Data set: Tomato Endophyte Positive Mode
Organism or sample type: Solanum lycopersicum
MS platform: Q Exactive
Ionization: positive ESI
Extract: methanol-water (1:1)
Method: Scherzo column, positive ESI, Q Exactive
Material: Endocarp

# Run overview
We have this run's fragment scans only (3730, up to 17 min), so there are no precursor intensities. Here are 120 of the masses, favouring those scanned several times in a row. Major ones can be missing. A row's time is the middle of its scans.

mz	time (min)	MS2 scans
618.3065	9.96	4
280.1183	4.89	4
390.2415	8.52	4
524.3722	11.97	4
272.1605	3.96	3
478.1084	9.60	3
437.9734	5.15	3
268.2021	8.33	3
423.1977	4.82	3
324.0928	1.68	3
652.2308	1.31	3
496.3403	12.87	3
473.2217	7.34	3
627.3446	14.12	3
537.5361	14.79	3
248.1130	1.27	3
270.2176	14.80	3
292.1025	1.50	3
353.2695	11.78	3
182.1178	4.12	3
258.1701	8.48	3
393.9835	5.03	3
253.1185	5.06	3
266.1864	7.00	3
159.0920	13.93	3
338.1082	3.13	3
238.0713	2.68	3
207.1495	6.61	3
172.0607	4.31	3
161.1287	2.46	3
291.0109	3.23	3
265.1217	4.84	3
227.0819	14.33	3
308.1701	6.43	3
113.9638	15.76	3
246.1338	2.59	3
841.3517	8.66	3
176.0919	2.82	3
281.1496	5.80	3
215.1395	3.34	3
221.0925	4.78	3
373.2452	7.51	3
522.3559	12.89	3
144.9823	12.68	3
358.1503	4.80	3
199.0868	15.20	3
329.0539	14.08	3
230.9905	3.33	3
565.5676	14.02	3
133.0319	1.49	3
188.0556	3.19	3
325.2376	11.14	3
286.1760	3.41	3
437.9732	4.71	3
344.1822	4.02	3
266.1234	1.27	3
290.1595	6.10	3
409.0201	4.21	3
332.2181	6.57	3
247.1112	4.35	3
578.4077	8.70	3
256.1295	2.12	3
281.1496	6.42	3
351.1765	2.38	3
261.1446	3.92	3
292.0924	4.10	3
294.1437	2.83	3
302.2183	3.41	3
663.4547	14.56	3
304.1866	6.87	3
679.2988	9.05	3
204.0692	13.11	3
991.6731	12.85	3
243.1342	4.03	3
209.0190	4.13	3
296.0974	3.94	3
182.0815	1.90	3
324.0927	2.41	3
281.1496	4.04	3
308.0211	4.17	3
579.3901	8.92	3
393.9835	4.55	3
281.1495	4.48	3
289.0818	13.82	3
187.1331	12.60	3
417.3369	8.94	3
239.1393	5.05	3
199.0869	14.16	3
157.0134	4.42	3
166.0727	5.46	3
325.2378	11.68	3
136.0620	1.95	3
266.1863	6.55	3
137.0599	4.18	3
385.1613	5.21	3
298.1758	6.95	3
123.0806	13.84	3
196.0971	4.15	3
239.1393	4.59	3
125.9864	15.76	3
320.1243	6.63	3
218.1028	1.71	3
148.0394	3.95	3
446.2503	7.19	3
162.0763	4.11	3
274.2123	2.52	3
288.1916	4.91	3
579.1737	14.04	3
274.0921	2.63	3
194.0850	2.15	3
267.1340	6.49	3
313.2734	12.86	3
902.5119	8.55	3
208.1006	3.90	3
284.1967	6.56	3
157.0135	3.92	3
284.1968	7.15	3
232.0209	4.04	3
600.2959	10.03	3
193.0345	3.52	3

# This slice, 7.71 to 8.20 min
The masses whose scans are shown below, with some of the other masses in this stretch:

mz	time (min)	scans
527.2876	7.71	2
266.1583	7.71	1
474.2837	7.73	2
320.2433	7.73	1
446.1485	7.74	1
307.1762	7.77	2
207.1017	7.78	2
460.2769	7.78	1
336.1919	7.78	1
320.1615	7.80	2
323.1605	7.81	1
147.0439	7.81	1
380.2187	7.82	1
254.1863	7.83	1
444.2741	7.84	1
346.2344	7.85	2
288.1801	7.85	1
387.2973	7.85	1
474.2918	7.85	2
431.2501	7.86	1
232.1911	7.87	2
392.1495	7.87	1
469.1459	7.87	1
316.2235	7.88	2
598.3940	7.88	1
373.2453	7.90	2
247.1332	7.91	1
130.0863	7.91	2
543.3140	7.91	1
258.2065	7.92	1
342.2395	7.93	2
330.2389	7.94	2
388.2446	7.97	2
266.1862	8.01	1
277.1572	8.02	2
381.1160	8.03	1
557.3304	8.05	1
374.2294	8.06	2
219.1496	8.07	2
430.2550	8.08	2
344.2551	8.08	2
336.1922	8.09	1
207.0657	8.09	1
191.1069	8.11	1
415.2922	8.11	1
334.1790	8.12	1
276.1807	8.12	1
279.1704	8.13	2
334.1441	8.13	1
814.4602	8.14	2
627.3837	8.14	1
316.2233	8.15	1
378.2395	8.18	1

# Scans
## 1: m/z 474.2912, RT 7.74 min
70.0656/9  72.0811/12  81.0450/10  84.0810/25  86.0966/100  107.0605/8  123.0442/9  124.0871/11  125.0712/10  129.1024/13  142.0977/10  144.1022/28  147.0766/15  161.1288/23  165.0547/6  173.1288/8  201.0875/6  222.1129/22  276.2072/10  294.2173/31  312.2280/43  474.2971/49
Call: Likely formula C21H39N5O7 ([M+H]+, ion C21H40N5O7+). This scan alone may not settle the call.
Annotated peaks: 70.0656 C4H8N+ | 72.0811 C4H10N+ | 81.0450 C4H5N2+ | 84.0810 C5H10N+ | 86.0966 C5H12N+ | 107.0605 C6H7N2+ | 123.0442 C7H7O2+ | 124.0871 C6H10N3+ | 125.0712 C6H9N2O+ | 129.1024 C6H13N2O+ | 142.0977 C6H12N3O+ | 144.1022 C7H14NO2+ | 147.0766 C5H11N2O3+ | 161.1288 C7H17N2O2+ | 165.0547 C9H9O3+ | 173.1288 C8H17N2O2+ | 201.0875 C8H13N2O4+ | 222.1129 C12H16NO3+ | 276.2072 C16H26N3O+ | 294.2173 C16H28N3O2+ | 312.2280 C16H30N3O3+ | 474.2971 precursor

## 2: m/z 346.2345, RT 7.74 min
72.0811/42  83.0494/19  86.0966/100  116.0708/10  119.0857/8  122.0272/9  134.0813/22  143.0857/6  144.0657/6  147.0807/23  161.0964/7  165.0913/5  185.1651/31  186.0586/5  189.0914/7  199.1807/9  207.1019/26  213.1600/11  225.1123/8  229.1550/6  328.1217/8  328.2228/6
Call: Likely formula C16H31N3O5 ([M+H]+, ion C16H32N3O5+).
Annotated peaks: 72.0811 C4H10N+ | 83.0494 C5H7O+ | 86.0966 C5H12N+ | 116.0708 C5H10NO2+ | 119.0857 C9H11+ | 134.0813 C5H12NO3+ | 143.0857 C11H11+ | 144.0657 C6H10NO3+ | 147.0807 C10H11O+ | 161.0964 C11H13O+ | 165.0913 C10H13O2+ | 185.1651 C10H21N2O+ | 189.0914 C12H13O2+ | 199.1807 C11H23N2O+ | 213.1600 C11H21N2O2+ | 229.1550 C11H21N2O3+ | 328.2228 C16H30N3O4+ (loss of H2O)

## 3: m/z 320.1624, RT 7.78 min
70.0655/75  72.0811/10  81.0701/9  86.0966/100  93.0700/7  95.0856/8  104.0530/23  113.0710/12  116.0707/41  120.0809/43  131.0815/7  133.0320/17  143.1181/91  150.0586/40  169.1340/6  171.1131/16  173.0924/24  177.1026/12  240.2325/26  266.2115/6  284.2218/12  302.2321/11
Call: Tentative composition C16H22N3O4+.
Chance of each structure for C16H21N3O4 [M+H]+: Pro-Gly-Phe, O=C(CNC(=O)C1CCCN1)NC(Cc1ccccc1)C(=O)O: 13% | Phe-Pro-Gly, NC(Cc1ccccc1)C(=O)N1CCCC1C(=O)NCC(=O)O: 8% | Gly-Pro-Phe, NCC(=O)N1CCCC1C(=O)NC(Cc1ccccc1)C(=O)O: 6% | not listed: 73%
Annotated peaks: 70.0655 C4H8N+ | 72.0811 C4H10N+ | 81.0701 C6H9+ | 86.0966 C5H12N+ | 93.0700 C7H9+ | 95.0856 C7H11+ | 113.0710 C5H9N2O+ | 116.0707 C5H10NO2+ | 120.0809 C8H10N+ | 131.0815 C5H11N2O2+ | 143.1181 C7H15N2O+ | 169.1340 C9H17N2O+ | 171.1131 C8H15N2O2+ | 173.0924 C7H13N2O3+ | 177.1026 C10H13N2O+

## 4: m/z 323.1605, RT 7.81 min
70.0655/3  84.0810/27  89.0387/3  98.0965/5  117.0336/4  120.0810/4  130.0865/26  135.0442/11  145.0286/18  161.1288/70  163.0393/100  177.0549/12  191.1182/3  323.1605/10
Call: Likely formula C16H22N2O5 ([M+H]+, ion C16H23N2O5+).
Annotated peaks: 84.0810 C5H10N+ | 98.0965 C6H12N+ | 117.0336 C8H5O+ | 130.0865 C6H12NO2+ | 135.0442 C8H7O2+ | 145.0286 C9H5O2+ | 161.1288 C7H17N2O2+ | 163.0393 C9H7O3+ | 177.0549 C10H9O3+ | 323.1605 precursor

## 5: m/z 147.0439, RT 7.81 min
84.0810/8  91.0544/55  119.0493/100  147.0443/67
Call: Composition C9H7O2+; not identified further.
Annotated peaks: 91.0544 C7H7+ (loss of C2O2) | 119.0493 C8H7O+ (loss of CO) | 147.0443 precursor

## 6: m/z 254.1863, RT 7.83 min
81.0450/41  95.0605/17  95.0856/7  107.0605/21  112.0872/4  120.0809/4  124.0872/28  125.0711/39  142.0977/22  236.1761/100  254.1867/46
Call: Likely formula C13H23N3O2 ([M+H]+, ion C13H24N3O2+).
Chance of each structure for C13H23N3O2 [M+H]+: CCCCCCC(=O)NC(CO)Cc1cnc[nH]1 (in silico): 18% | not listed: 82%
Annotated peaks: 81.0450 C4H5N2+ | 95.0605 C5H7N2+ | 95.0856 C7H11+ | 107.0605 C6H7N2+ | 124.0872 C6H10N3+ | 125.0711 C6H9N2O+ | 142.0977 C6H12N3O+ | 236.1761 C13H22N3O+ (loss of H2O) | 254.1867 precursor

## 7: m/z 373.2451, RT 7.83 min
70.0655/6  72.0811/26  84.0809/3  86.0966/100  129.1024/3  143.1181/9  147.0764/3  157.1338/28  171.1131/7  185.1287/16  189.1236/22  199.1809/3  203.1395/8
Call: Likely formula C17H32N4O5 ([M+H]+, ion C17H33N4O5+).
Chance of each structure for C17H32N4O5 [M+H]+: CCC(C)C(NC(=O)C(C)NC(=O)C(N)C(C)C)C(=O)NC(C)C(=O)O: 10% | CCC(C)C(NC(=O)C(NC(=O)C(C)N)C(C)C)C(=O)NC(C)C(=O)O: 6% | CCC(C)C(NC(=O)CN)C(=O)NC(CC(C)C)C(=O)NC(C)C(=O)O: 5% | not listed: 79%
Annotated peaks: 70.0655 C4H8N+ | 72.0811 C4H10N+ | 86.0966 C5H12N+ | 143.1181 C7H15N2O+ | 157.1338 C8H17N2O+ | 171.1131 C8H15N2O2+ | 185.1287 C9H17N2O2+ | 189.1236 C8H17N2O3+ | 203.1395 C9H19N2O3+

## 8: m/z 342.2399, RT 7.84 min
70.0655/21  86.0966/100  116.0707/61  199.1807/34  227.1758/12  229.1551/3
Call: [M+H]+ of C17H31N3O4; a weak lead is Ile-Ile-Pro, CCC(C)C(N)C(=O)NC(C(=O)N1CCCC1C(=O)O)C(C)CC or something close to it.
Chance of each structure for C17H31N3O4 [M+H]+: Ile-Ile-Pro, CCC(C)C(N)C(=O)NC(C(=O)N1CCCC1C(=O)O)C(C)CC: 25% | Ile-Leu-Pro, CCC(C)C(N)C(=O)NC(CC(C)C)C(=O)N1CCCC1C(=O)O: 8% | Leu-Ile-Pro, CCC(C)C(NC(=O)C(N)CC(C)C)C(=O)N1CCCC1C(=O)O: 5% | Leu-Leu-Pro, CC(C)CC(N)C(=O)NC(CC(C)C)C(=O)N1CCCC1C(=O)O: 5% | not listed: 57%
Annotated peaks: 70.0655 C4H8N+ | 86.0966 C5H12N+ | 116.0707 C5H10NO2+ | 199.1807 C11H23N2O+ | 227.1758 C12H23N2O2+

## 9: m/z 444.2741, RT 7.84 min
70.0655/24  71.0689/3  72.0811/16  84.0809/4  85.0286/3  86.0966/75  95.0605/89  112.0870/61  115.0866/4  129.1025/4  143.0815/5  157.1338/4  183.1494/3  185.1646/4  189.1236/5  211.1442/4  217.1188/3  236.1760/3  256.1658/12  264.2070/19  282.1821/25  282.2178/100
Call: By mass alone: 112.0870 C5H10N3+, 95.0605 C5H7N2+, 86.0966 C5H12N+, 72.0811 C4H10N+, 70.0655 C4H8N+. Possible markers: 86.0966 (leucine or isoleucine immonium), 70.0655 (proline immonium). Formula: undetermined. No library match.

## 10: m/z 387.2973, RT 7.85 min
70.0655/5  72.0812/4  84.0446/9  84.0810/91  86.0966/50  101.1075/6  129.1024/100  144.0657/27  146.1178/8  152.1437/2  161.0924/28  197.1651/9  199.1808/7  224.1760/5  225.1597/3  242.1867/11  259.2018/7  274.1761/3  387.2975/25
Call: Likely formula C19H38N4O4 ([M+H]+, ion C19H39N4O4+).
Annotated peaks: 70.0655 C4H8N+ | 84.0446 C4H6NO+ | 84.0810 C5H10N+ | 86.0966 C5H12N+ | 101.1075 C5H13N2+ | 129.1024 C6H13N2O+ | 144.0657 C6H10NO3+ | 146.1178 C7H16NO2+ | 161.0924 C6H13N2O3+ | 197.1651 C11H21N2O+ | 199.1808 C11H23N2O+ | 224.1760 C12H22N3O+ | 242.1867 C12H24N3O2+ | 259.2018 C13H27N2O3+ | 387.2975 precursor

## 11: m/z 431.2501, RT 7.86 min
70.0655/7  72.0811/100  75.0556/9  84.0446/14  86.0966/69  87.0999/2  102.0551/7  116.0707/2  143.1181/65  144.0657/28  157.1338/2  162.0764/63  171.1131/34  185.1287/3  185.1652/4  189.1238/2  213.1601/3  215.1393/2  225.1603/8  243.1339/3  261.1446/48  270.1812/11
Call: Likely formula C19H34N4O7 ([M+H]+, ion C19H35N4O7+).
Annotated peaks: 70.0655 C4H8N+ | 72.0811 C4H10N+ | 75.0556 C2H7N2O+ | 84.0446 C4H6NO+ | 86.0966 C5H12N+ | 102.0551 C4H8NO2+ | 143.1181 C7H15N2O+ | 144.0657 C6H10NO3+ | 162.0764 C6H12NO4+ | 171.1131 C8H15N2O2+ | 225.1603 C12H21N2O2+ | 261.1446 C11H21N2O5+ | 270.1812 C13H24N3O3+

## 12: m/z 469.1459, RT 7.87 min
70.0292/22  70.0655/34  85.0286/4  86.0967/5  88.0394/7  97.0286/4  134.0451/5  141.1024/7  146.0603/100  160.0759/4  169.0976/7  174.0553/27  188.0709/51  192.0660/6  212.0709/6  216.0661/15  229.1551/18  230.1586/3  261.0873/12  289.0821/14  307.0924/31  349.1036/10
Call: Likely formula C20H24N2O11 ([M+H]+, ion C20H25N2O11+).
Chance of each structure for C20H24N2O11 [M+H]+: O=C(O)CC(NC(=O)CC1C(=O)N(C2OC(CO)C(O)C(O)C2O)c2ccccc21)C(=O)O: 19% | not listed: 81%
Annotated peaks: 70.0292 C3H4NO+ | 70.0655 C4H8N+ | 85.0286 C4H5O2+ | 86.0967 C5H12N+ | 88.0394 C3H6NO2+ | 134.0451 C4H8NO4+ | 141.1024 C7H13N2O+ | 146.0603 C9H8NO+ | 169.0976 C8H13N2O2+ | 174.0553 C10H8NO2+ | 188.0709 C11H10NO2+ | 192.0660 C10H10NO3+ | 212.0709 C13H10NO2+ | 216.0661 C12H10NO3+ | 261.0873 C13H13N2O4+ | 289.0821 C14H13N2O5+ | 307.0924 C14H15N2O6+ | 349.1036 C16H17N2O7+

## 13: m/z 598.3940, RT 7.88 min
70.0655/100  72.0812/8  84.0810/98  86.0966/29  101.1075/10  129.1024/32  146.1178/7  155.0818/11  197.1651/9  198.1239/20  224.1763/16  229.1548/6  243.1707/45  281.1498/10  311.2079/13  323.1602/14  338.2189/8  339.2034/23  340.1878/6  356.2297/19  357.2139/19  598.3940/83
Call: Tentative composition C28H52N7O7+.
Annotated peaks: 70.0655 C4H8N+ | 72.0812 C4H10N+ | 84.0810 C5H10N+ | 86.0966 C5H12N+ | 101.1075 C5H13N2+ | 129.1024 C6H13N2O+ | 146.1178 C7H16NO2+ | 155.0818 C7H11N2O2+ | 197.1651 C11H21N2O+ | 198.1239 C9H16N3O2+ | 224.1763 C12H22N3O+ | 229.1548 C11H21N2O3+ | 243.1707 C12H23N2O3+ | 281.1498 C14H21N2O4+ | 323.1602 C16H23N2O5+ | 339.2034 C16H27N4O4+ | 340.1878 C16H26N3O5+ | 356.2297 C16H30N5O4+ | 357.2139 C16H29N4O5+ | 598.3940 precursor

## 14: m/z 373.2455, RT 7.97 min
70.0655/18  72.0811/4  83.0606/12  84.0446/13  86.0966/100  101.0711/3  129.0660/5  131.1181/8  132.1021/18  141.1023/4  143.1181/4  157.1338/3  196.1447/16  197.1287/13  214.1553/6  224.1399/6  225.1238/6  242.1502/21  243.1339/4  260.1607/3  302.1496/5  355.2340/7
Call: [M+H]+ of C17H32N4O5; a weak lead is Gln-Leu-Ile, CCC(C)C(NC(=O)C(CC(C)C)NC(=O)C(N)CCC(N)=O)C(=O)O or something close to it.
Annotated peaks: 70.0655 C4H8N+ | 72.0811 C4H10N+ | 83.0606 C4H7N2+ | 84.0446 C4H6NO+ | 86.0966 C5H12N+ | 129.0660 C5H9N2O2+ | 131.1181 C6H15N2O+ | 132.1021 C6H14NO2+ | 141.1023 C7H13N2O+ | 196.1447 C10H18N3O+ | 197.1287 C10H17N2O2+ | 214.1553 C10H20N3O2+ | 224.1399 C11H18N3O2+ | 225.1238 C11H17N2O3+ | 242.1502 C11H20N3O3+ | 243.1339 C11H19N2O4+ | 355.2340 C17H31N4O4+ (loss of H2O)

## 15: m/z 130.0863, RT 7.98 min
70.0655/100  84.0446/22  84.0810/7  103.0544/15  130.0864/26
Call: Likely formula C6H11NO2 ([M+H]+, ion C6H12NO2+).
Annotated peaks: 70.0655 C4H8N+ (loss of C2H4O2) | 84.0446 C4H6NO+ (loss of C2H6O) | 84.0810 C5H10N+ (loss of CH2O2) | 130.0864 precursor

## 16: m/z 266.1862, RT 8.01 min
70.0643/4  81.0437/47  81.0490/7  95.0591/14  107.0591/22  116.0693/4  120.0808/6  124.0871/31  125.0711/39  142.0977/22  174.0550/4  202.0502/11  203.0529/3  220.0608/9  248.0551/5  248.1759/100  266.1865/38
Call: Neutral losses: H2O to 248.1759. By mass alone: 142.0977 C6H12N3O+, 125.0711 C6H9N2O+, 124.0871 C6H10N3+, 120.0808 C8H10N+. Formula: undetermined. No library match.

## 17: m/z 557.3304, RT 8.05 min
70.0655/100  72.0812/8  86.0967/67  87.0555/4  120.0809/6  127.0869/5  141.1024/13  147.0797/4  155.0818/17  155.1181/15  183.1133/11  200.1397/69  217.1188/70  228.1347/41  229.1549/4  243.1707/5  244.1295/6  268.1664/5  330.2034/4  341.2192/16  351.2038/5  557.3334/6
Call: Likely formula C25H44N6O8 ([M+H]+, ion C25H45N6O8+).
Annotated peaks: 70.0655 C4H8N+ | 72.0812 C4H10N+ | 86.0967 C5H12N+ | 120.0809 C8H10N+ | 127.0869 C6H11N2O+ | 141.1024 C7H13N2O+ | 155.0818 C7H11N2O2+ | 155.1181 C8H15N2O+ | 183.1133 C9H15N2O2+ | 200.1397 C9H18N3O2+ | 217.1188 C9H17N2O4+ | 228.1347 C10H18N3O3+ | 229.1549 C11H21N2O3+ | 243.1707 C12H23N2O3+ | 244.1295 C10H18N3O4+ | 268.1664 C13H22N3O3+ | 341.2192 C16H29N4O4+ | 351.2038 C17H27N4O4+ | 557.3334 precursor

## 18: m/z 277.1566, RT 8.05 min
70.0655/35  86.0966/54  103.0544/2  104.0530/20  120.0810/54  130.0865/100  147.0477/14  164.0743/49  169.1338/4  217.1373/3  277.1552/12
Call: Likely formula C12H24N2O3S ([M+H]+, ion C12H25N2O3S+).
Chance of each structure for C12H24N2O3S [M+H]+: COC(=O)C(CCSC)NC(=O)C(N)CC(C)C (in silico): 12% | not listed: 88%
Annotated peaks: 70.0655 C4H8N+ | 86.0966 C5H12N+ | 104.0530 C4H10NS+ | 120.0810 C8H10N+ | 130.0865 C6H12NO2+ | 147.0477 C6H11O2S+ | 164.0743 C6H14NO2S+ | 169.1338 C9H17N2O+

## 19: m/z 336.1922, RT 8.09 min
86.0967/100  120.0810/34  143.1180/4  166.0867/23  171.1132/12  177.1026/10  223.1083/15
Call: [M+H]+ of C17H25N3O4; a weak lead is Ile-Gly-Phe, CCC(C)C(N)C(=O)NCC(=O)NC(Cc1ccccc1)C(=O)O or something close to it.
Annotated peaks: 86.0967 C5H12N+ | 120.0810 C8H10N+ | 166.0867 C9H12NO2+ | 171.1132 C8H15N2O2+ | 177.1026 C10H13N2O+ | 223.1083 C11H15N2O3+

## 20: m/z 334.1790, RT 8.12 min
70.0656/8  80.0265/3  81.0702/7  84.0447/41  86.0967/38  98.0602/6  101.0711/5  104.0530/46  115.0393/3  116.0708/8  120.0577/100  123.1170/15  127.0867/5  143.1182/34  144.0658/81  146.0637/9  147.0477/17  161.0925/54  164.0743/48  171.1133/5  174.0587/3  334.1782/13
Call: Likely formula C16H28ClNO4 ([M+H]+, ion C16H29ClNO4+).
Chance of each structure for C16H28ClNO4 [M+H]+: CC1(C)CC(OC(=O)CCCC(=O)O)CC(C)(C)N1CCCl (in silico): 13% | not listed: 87%
Annotated peaks: 70.0656 C4H8N+ | 81.0702 C6H9+ | 84.0447 C4H6NO+ | 86.0967 C5H12N+ | 98.0602 C5H8NO+ | 116.0708 C5H10NO2+ | 120.0577 C5H11ClN+ | 123.1170 C9H15+ | 144.0658 C6H10NO3+ | 334.1782 precursor

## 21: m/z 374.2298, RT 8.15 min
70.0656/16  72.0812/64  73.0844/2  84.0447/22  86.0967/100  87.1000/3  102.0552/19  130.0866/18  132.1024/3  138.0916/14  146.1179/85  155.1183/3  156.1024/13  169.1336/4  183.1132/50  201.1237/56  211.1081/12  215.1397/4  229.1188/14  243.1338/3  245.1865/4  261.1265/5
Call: Likely formula C17H31N3O6 ([M+H]+, ion C17H32N3O6+).
Annotated peaks: 70.0656 C4H8N+ | 72.0812 C4H10N+ | 84.0447 C4H6NO+ | 86.0967 C5H12N+ | 102.0552 C4H8NO2+ | 130.0866 C6H12NO2+ | 138.0916 C8H12NO+ | 146.1179 C7H16NO2+ | 156.1024 C8H14NO2+ | 169.1336 C9H17N2O+ | 183.1132 C9H15N2O2+ | 201.1237 C9H17N2O3+ | 211.1081 C10H15N2O3+ | 215.1397 C10H19N2O3+ | 229.1188 C10H17N2O4+

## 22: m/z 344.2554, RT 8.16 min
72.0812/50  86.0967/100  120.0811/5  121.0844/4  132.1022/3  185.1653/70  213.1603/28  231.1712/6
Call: Likely formula C17H33N3O4 ([M+H]+, ion C17H34N3O4+). Likely class: Polypeptides.
Chance of each structure for C17H33N3O4 [M+H]+: Val-Ile-Ile, CCC(C)C(NC(=O)C(NC(=O)C(N)C(C)C)C(C)CC)C(=O)O: 6% | Val-Ile-Leu, CCC(C)C(NC(=O)C(N)C(C)C)C(=O)NC(CC(C)C)C(=O)O: 4% | Val-Leu-Ile, CCC(C)C(NC(=O)C(CC(C)C)NC(=O)C(N)C(C)C)C(=O)O: 3% | not listed: 87%
Annotated peaks: 72.0812 C4H10N+ | 86.0967 C5H12N+ | 120.0811 C8H10N+ | 185.1653 C10H21N2O+ | 213.1603 C11H21N2O2+ | 231.1712 C11H23N2O3+

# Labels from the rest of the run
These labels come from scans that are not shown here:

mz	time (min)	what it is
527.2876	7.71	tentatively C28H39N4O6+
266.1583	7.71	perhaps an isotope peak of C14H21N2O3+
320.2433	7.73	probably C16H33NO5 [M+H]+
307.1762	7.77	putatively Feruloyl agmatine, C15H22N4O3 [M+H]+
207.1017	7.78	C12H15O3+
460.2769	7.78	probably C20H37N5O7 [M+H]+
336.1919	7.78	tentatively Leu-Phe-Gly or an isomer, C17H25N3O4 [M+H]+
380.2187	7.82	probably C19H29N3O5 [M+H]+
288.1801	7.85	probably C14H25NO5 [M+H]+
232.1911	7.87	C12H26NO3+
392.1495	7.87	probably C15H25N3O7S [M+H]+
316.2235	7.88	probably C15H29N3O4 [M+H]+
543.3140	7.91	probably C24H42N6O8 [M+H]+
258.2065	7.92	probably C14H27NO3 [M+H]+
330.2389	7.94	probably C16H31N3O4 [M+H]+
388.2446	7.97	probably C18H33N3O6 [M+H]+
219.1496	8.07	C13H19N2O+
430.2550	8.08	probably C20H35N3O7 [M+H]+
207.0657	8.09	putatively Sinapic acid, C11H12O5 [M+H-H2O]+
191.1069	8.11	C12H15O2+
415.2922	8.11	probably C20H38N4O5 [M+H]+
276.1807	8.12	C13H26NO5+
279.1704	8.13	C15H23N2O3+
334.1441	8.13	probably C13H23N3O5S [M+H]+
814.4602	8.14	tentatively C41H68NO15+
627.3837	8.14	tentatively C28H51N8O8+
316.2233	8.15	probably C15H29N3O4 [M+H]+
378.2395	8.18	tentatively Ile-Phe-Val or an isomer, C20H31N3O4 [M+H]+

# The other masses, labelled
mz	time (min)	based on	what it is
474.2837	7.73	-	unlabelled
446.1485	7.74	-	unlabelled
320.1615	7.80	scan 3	tentatively C16H22N3O4+
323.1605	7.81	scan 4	probably C16H22N2O5 [M+H]+
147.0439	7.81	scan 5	C9H7O2+
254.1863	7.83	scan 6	probably C13H23N3O2 [M+H]+
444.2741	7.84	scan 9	unlabelled
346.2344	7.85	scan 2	probably C16H31N3O5 [M+H]+
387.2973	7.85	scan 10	probably C19H38N4O4 [M+H]+
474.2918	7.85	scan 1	probably C21H39N5O7 [M+H]+
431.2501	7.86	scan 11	probably C19H34N4O7 [M+H]+
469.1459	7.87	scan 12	probably C20H24N2O11 [M+H]+
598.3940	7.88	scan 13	tentatively C28H52N7O7+
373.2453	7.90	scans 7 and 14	tentatively Gln-Leu-Ile or an isomer, C17H32N4O5 [M+H]+
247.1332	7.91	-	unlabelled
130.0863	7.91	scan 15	probably C6H11NO2 [M+H]+
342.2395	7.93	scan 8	tentatively Ile-Ile-Pro or an isomer, C17H31N3O4 [M+H]+
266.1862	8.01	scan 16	unlabelled
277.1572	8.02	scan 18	probably C12H24N2O3S [M+H]+
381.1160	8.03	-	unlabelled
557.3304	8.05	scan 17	probably C25H44N6O8 [M+H]+
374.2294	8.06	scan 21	probably C17H31N3O6 [M+H]+
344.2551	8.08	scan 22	probably C17H33N3O4 [M+H]+
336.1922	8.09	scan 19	tentatively Ile-Gly-Phe or an isomer, C17H25N3O4 [M+H]+
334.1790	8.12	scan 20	probably C16H28ClNO4 [M+H]+